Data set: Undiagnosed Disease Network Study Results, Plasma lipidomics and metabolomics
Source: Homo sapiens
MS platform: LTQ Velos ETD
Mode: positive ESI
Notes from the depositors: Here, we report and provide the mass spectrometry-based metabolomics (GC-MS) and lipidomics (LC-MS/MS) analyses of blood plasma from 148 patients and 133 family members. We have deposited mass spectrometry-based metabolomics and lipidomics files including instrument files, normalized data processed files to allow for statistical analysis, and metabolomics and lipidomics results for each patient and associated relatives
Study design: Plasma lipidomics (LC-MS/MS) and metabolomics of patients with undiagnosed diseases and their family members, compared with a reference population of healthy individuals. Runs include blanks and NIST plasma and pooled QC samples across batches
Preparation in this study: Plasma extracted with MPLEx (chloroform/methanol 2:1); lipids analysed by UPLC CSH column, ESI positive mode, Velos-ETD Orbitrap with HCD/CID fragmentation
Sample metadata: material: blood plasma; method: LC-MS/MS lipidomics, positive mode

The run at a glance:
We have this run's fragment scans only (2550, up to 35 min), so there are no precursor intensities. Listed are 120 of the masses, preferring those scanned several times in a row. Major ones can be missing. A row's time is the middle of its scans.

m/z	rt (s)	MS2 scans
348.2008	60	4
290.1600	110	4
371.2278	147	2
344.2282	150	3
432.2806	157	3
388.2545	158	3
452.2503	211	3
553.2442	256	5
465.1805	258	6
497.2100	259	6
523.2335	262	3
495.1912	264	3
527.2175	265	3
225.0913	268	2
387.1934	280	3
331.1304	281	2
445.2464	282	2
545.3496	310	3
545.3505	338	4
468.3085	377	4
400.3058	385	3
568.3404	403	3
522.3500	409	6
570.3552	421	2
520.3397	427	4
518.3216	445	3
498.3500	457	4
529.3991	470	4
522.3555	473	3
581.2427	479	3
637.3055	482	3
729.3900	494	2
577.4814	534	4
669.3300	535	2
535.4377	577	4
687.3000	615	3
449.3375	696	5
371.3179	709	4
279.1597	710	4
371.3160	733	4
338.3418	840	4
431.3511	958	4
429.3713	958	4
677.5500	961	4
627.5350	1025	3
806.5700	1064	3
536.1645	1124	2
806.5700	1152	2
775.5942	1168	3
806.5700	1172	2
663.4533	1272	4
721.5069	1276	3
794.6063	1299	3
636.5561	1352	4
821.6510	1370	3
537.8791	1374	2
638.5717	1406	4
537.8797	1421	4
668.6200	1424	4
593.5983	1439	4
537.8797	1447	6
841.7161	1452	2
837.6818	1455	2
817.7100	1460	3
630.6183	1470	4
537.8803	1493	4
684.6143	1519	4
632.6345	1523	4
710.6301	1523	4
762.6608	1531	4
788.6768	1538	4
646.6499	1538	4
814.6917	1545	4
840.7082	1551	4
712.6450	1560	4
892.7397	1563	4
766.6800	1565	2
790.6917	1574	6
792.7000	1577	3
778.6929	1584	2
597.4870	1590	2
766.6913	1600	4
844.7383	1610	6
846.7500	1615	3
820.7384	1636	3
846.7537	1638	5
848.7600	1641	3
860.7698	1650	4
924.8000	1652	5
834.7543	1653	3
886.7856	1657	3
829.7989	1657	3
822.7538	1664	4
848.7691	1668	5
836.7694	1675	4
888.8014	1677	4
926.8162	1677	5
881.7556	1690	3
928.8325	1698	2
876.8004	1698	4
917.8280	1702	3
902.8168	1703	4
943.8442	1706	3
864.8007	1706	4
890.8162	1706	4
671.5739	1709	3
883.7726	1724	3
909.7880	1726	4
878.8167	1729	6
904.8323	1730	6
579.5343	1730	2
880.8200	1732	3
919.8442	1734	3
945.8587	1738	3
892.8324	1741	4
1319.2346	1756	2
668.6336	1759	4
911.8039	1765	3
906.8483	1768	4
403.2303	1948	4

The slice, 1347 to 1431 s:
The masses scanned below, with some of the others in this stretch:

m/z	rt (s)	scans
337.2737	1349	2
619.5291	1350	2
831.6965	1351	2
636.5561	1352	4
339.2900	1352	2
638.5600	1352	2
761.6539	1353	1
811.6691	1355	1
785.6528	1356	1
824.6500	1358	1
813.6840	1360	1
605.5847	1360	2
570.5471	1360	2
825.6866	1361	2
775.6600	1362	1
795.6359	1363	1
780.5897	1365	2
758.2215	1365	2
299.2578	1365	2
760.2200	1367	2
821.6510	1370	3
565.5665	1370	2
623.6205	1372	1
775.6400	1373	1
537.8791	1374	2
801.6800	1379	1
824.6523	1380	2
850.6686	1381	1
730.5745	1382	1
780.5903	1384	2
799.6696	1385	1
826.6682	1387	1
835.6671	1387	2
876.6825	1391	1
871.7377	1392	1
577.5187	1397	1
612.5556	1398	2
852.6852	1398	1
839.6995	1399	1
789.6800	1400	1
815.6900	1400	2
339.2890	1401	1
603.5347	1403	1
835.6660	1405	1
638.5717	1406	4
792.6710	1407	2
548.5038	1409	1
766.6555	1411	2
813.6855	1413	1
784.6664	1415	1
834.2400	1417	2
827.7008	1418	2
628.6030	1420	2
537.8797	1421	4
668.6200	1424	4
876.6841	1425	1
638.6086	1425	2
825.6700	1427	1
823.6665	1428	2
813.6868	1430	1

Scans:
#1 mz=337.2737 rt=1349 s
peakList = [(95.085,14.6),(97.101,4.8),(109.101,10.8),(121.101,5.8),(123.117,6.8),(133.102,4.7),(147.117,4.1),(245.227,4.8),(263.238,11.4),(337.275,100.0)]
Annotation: Composition C21H37O3+; not identified further.
Peak formulas, by exact mass: 95.085 = C7H11+; 97.101 = C7H13+; 109.101 = C8H13+; 121.101 = C9H13+; 123.117 = C9H15+; 133.102 = C10H13+; 147.117 = C11H15+; 245.227 = C18H29+ loss of C3H8O3; 263.238 = C18H31O+ loss of C3H6O2; 337.275 = C21H37O3+ (precursor)

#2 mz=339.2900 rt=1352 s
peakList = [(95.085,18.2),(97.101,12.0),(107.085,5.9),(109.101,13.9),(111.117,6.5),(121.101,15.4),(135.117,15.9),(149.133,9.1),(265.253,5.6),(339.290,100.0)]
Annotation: Composition C21H39O3+; not identified further.
Peak formulas, by exact mass: 95.085 = C7H11+; 97.101 = C7H13+; 107.085 = C8H11+; 109.101 = C8H13+; 111.117 = C8H15+; 121.101 = C9H13+; 135.117 = C10H15+; 149.133 = C11H17+; 265.253 = C18H33O+ loss of C3H6O2; 339.290 = C21H39O3+ (precursor)

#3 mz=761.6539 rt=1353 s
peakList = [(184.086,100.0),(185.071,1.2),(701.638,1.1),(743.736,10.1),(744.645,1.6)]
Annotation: Probably SM 38:0;O2, C43H89N2O6P, as [M+H]+. A better scan would help confirm this.

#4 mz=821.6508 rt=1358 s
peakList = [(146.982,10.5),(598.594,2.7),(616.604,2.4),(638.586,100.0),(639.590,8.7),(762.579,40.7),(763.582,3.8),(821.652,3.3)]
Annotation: Likely formula C46H91N2O6P ([M+Na]+, ion C46H91N2NaO6P+). Class: Sphingolipids.
Peak formulas, by exact mass: 146.982 = C2H5NaO4P+; 762.579 = C43H82NNaO6P+ loss of C3H9N; 821.652 = C46H91N2NaO6P+ (precursor)

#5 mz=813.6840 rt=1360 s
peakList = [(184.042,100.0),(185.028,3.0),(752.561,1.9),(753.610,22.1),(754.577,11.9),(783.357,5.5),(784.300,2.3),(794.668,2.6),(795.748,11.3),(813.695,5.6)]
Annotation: Composition C47H94N2O6P+; not identified further. A better scan would help confirm this.

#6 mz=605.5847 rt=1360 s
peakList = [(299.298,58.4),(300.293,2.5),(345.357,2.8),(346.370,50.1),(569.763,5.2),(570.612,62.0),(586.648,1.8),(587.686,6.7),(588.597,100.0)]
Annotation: Reads as inorganic or metal-containing ion. A better scan would help confirm this.

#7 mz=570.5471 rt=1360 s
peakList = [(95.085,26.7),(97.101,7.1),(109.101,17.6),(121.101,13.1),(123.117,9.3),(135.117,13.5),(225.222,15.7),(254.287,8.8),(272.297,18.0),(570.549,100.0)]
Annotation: By mass alone: 135.117 C10H15+, 123.117 C9H15+, 121.101 C9H13+, 109.101 C8H13+, 97.101 C7H13+, 95.085 C7H11+.

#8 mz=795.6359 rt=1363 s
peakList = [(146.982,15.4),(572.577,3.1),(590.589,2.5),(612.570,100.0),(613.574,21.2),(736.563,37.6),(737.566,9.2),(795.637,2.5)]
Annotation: Likely formula C44H89N2O6P ([M+Na]+, ion C44H89N2NaO6P+). Class: Sphingolipids.
Peak formulas, by exact mass: 146.982 = C2H5NaO4P+; 736.563 = C41H80NNaO6P+ loss of C3H9N; 795.637 = C44H89N2NaO6P+ (precursor)

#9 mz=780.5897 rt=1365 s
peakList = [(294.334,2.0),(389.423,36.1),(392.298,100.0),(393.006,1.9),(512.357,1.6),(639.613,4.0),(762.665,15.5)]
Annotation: Composition C45H83NO7P+; not identified further. A better scan would help confirm this.

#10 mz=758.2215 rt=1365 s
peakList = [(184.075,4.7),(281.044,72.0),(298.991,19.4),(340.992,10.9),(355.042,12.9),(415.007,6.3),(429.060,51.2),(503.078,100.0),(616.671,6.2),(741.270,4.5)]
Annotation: Reads as siloxane background ion. A better scan would help confirm this.

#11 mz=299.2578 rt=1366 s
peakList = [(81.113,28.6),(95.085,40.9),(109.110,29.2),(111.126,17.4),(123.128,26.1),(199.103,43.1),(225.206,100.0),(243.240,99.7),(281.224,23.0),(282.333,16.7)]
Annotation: Tentative composition C18H35O3+.

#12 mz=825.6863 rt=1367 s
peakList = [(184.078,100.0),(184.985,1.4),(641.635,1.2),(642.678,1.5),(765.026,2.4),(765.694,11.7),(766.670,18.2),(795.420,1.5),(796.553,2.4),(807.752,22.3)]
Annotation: Tentative composition C48H94N2O6P+. A better scan would help confirm this. Some main peaks are unassigned, so the spectrum may be mixed.

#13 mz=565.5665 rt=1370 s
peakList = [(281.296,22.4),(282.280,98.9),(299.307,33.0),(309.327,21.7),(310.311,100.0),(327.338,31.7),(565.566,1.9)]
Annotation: [M+H]+ of C36H72N2O2; probably N-[2-(hexadecanoylamino)ethyl]octadecanamide, CCCCCCCCCCCCCCCCCC(=O)NCCNC(=O)CCCCCCCCCCCCCCC or a near isomer. Class: Fatty Acyls.
Peak formulas, by exact mass: 281.296 = C18H37N2+; 282.280 = C18H36NO+; 299.307 = C18H39N2O+; 309.327 = C20H41N2+; 310.311 = C20H40NO+; 327.338 = C20H43N2O+; 565.566 = C36H73N2O2+ (precursor)

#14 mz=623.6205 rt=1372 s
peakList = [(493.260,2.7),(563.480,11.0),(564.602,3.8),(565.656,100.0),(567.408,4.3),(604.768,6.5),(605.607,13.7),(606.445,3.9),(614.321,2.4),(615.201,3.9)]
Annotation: Reads as inorganic or metal-containing ion. A better scan would help confirm this.

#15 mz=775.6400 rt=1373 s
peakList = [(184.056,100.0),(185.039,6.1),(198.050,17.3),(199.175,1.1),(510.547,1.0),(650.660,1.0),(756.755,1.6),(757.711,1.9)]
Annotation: Tentative composition C44H89NO7P+. The selected precursor is its M+1 isotope peak.

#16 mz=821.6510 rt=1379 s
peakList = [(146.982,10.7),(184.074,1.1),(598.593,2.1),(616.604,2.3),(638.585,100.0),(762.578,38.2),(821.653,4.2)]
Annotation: Likely formula C46H91N2O6P ([M+Na]+, ion C46H91N2NaO6P+). Class: Sphingolipids.
Peak formulas, by exact mass: 146.982 = C2H5NaO4P+; 762.578 = C43H82NNaO6P+ loss of C3H9N; 821.653 = C46H91N2NaO6P+ (precursor)

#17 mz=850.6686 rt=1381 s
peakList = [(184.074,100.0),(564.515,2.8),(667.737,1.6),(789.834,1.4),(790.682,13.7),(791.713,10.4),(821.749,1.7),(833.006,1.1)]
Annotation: [M+H]+ of PC O-42:5, C50H92NO7P (rule-based lipid annotation).
Peak formulas, by exact mass: 184.074 = C5H15NO4P+

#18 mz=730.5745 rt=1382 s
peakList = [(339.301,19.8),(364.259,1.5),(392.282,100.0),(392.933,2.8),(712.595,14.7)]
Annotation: Composition C41H81NO7P+; not identified further. Class: Glycerophospholipids.
Peak formulas, by exact mass: 392.282 = C23H38NO4+

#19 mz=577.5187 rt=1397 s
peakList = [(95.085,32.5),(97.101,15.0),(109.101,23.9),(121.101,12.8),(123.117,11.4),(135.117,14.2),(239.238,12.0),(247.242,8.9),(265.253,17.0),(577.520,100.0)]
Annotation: Composition C37H69O4+; not identified further. Class: Glycerolipids.
Peak formulas, by exact mass: 95.085 = C7H11+; 97.101 = C7H13+; 109.101 = C8H13+; 121.101 = C9H13+; 123.117 = C9H15+; 135.117 = C10H15+; 239.238 = C16H31O+; 247.242 = C18H31+; 265.253 = C18H33O+; 577.520 = C37H69O4+ (precursor)

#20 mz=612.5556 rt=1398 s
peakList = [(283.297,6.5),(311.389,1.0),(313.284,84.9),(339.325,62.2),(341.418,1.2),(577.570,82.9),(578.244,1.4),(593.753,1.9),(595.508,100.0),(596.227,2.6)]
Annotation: Reads as inorganic or metal-containing ion.

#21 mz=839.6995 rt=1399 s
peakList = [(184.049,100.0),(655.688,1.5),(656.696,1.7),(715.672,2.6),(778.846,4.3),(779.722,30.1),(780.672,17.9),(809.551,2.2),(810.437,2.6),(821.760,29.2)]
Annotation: Probably SM 44:3;O2, C49H95N2O6P, as [M+H]+. A better scan would help confirm this.

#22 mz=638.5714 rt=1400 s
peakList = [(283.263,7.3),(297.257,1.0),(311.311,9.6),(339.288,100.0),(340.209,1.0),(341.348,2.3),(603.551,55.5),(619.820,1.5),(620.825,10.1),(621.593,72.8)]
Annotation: Tentative composition C39H76NO5+.

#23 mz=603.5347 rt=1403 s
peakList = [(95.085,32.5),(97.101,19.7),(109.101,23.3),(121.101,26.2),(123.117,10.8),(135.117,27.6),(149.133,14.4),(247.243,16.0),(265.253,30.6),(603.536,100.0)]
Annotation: Likely formula C39H72O5 ([M+H-H2O]+, ion C39H71O4+). Class: Glycerolipids.
Peak formulas, by exact mass: 95.085 = C7H11+; 97.101 = C7H13+; 109.101 = C8H13+; 121.101 = C9H13+; 123.117 = C9H15+; 135.117 = C10H15+; 149.133 = C11H17+; 247.243 = C18H31+; 265.253 = C18H33O+; 603.536 = C39H71O4+ (precursor)

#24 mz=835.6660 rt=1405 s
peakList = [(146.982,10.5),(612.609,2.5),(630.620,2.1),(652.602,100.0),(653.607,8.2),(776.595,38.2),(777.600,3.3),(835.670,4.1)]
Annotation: [M+Na]+ of SM 42:2;O2, C47H93N2O6P.
Peak formulas, by exact mass: 146.982 = C2H5NaO4P+; 776.595 = C44H84NNaO6P+ loss of C3H9N; 835.670 = C47H93N2NaO6P+ (precursor)

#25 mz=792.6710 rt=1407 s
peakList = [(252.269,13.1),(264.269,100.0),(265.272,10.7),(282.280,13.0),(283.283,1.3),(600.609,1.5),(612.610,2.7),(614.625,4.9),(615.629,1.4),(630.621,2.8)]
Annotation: Probably HexCer 42:2;O2, C48H91NO8, as [M+H-H2O]+.
Peak formulas, by exact mass: 252.269 = C17H34N+; 264.269 = C18H34N+; 282.280 = C18H36NO+; 614.625 = C42H80NO+

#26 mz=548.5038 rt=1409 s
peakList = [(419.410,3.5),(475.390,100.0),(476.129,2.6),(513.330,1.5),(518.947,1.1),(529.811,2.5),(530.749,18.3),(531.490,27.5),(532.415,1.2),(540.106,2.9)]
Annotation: Composition C35H66NO3+; not identified further. A better scan would help confirm this. Some main peaks are unassigned, so the spectrum may be mixed.

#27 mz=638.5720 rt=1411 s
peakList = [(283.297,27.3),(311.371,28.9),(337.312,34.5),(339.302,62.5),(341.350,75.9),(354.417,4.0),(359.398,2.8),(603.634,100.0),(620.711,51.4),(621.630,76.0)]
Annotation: Tentative composition C39H76NO5+. Some main peaks are unassigned, so the spectrum may be mixed.

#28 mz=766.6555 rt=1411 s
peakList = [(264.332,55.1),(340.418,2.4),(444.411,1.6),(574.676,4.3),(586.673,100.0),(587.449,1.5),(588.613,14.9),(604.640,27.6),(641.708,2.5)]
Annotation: Composition C46H88NO7+; not identified further. A better scan would help confirm this. Some main peaks are unassigned, so the spectrum may be mixed.

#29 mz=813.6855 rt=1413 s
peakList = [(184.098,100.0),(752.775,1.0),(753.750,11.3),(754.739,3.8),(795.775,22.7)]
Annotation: Likely formula C47H93N2O6P ([M+H]+, ion C47H94N2O6P+). A better scan would help confirm this.
Peak formulas, by exact mass: 184.098 = C9H14NO3+

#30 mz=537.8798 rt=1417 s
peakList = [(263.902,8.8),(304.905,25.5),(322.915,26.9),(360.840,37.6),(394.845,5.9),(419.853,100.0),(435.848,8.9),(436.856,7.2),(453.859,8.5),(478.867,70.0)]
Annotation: Reads as inorganic or metal-containing ion.

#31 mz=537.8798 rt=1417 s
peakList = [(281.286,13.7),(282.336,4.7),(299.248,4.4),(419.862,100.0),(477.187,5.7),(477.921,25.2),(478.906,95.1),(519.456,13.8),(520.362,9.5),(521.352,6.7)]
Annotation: Reads as inorganic or metal-containing ion.

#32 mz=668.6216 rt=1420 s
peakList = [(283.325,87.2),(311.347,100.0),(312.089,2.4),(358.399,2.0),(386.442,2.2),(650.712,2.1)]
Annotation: Composition C41H82NO5+; not identified further. A better scan would help confirm this.

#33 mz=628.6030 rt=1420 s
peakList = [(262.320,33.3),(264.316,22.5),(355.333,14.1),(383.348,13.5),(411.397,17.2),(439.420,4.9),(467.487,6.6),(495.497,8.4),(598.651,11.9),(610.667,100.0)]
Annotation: Composition C42H78NO2+; not identified further. A better scan would help confirm this. Some main peaks are unassigned, so the spectrum may be mixed.

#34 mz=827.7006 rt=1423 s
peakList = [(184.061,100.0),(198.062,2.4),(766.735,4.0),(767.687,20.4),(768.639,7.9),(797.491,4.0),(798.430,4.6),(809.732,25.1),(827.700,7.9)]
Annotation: Tentative composition C48H96N2O6P+. A better scan would help confirm this.

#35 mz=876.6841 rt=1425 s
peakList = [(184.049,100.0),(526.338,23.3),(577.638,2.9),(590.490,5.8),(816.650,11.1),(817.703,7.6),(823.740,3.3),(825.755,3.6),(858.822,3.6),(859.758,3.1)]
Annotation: Tentative composition C52H95NO7P+. A better scan would help confirm this.
Peak formulas, by exact mass: 590.490 = C33H69NO5P+

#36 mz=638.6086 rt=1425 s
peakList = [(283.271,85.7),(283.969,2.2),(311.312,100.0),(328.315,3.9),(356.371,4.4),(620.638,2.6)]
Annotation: Tentative composition C40H80NO4+. A better scan would help confirm this. Some main peaks are unassigned, so the spectrum may be mixed.

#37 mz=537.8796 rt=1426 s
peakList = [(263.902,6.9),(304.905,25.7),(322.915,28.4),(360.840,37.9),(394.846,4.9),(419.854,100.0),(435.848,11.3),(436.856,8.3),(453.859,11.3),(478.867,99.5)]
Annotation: Reads as inorganic or metal-containing ion.

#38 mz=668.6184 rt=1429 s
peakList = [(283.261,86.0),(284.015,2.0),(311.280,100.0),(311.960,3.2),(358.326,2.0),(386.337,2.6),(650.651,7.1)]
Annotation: Tentative composition C41H82NO5+. A better scan would help confirm this.

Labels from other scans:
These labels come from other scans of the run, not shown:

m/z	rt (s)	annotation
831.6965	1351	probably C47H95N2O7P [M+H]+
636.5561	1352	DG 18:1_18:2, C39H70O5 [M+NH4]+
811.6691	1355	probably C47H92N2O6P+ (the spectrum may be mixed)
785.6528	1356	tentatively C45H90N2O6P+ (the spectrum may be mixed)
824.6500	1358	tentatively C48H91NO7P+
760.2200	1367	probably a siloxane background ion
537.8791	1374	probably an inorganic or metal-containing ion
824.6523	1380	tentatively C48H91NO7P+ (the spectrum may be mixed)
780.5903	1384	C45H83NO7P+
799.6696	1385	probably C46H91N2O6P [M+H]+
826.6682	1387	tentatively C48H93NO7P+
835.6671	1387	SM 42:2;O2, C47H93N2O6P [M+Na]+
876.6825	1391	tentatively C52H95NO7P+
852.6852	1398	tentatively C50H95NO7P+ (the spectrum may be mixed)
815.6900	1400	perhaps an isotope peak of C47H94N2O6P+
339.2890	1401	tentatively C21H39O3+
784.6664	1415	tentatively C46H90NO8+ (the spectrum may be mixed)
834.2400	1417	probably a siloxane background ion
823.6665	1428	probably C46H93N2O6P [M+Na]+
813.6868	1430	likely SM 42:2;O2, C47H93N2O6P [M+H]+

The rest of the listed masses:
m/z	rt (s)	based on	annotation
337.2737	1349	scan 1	C21H37O3+
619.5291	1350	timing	probably [M+H]+ of the molecule that gives 636.5561 (DG 18:1_18:2)
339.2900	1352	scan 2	C21H39O3+
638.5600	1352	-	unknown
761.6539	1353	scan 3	likely SM 38:0;O2, C43H89N2O6P [M+H]+
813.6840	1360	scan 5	probably C47H94N2O6P+
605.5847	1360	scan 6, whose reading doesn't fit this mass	unknown
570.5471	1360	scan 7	unknown
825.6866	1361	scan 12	tentatively C48H94N2O6P+ (the spectrum may be mixed)
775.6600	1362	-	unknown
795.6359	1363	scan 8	probably C44H89N2O6P [M+Na]+
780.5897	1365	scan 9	probably C45H83NO7P+
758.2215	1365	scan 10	probably a siloxane background ion
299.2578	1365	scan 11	tentatively C18H35O3+
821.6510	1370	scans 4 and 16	probably C46H91N2O6P [M+Na]+
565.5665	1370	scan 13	likely N-[2-(hexadecanoylamino)ethyl]octadecanamide or an isomer, C36H72N2O2 [M+H]+, usually a lab contaminant
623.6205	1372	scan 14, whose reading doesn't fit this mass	unknown
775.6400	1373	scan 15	perhaps an isotope peak of C44H89NO7P+
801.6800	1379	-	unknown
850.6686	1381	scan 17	PC O-42:5, C50H92NO7P [M+H]+
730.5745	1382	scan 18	C41H81NO7P+
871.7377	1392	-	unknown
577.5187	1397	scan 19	C37H69O4+
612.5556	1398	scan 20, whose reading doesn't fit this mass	unknown
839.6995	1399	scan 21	likely SM 44:3;O2, C49H95N2O6P [M+H]+
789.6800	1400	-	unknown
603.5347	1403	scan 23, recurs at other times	probably C39H72O5 [M+H-H2O]+ (perhaps background, or a peak's tail)
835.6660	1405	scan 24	SM 42:2;O2, C47H93N2O6P [M+Na]+
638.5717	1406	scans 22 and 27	tentatively C39H76NO5+
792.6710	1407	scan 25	likely HexCer 42:2;O2, C48H91NO8 [M+H-H2O]+
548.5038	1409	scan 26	probably C35H66NO3+ (the spectrum may be mixed)
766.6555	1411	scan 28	probably C46H88NO7+ (the spectrum may be mixed)
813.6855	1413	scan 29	probably C47H93N2O6P [M+H]+
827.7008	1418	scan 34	tentatively C48H96N2O6P+
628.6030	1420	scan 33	probably C42H78NO2+ (the spectrum may be mixed)
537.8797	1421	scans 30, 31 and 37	probably an inorganic or metal-containing ion
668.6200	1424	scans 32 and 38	probably C41H82NO5+
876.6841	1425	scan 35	tentatively C52H95NO7P+
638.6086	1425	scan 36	tentatively C40H80NO4+ (the spectrum may be mixed)
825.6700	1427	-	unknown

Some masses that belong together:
- At 1352 s, 2 masses probably come from one molecule, DG 18:1_18:2 (C39H70O5): 636.5561 [M+NH4]+ and 619.5291 [M+H]+.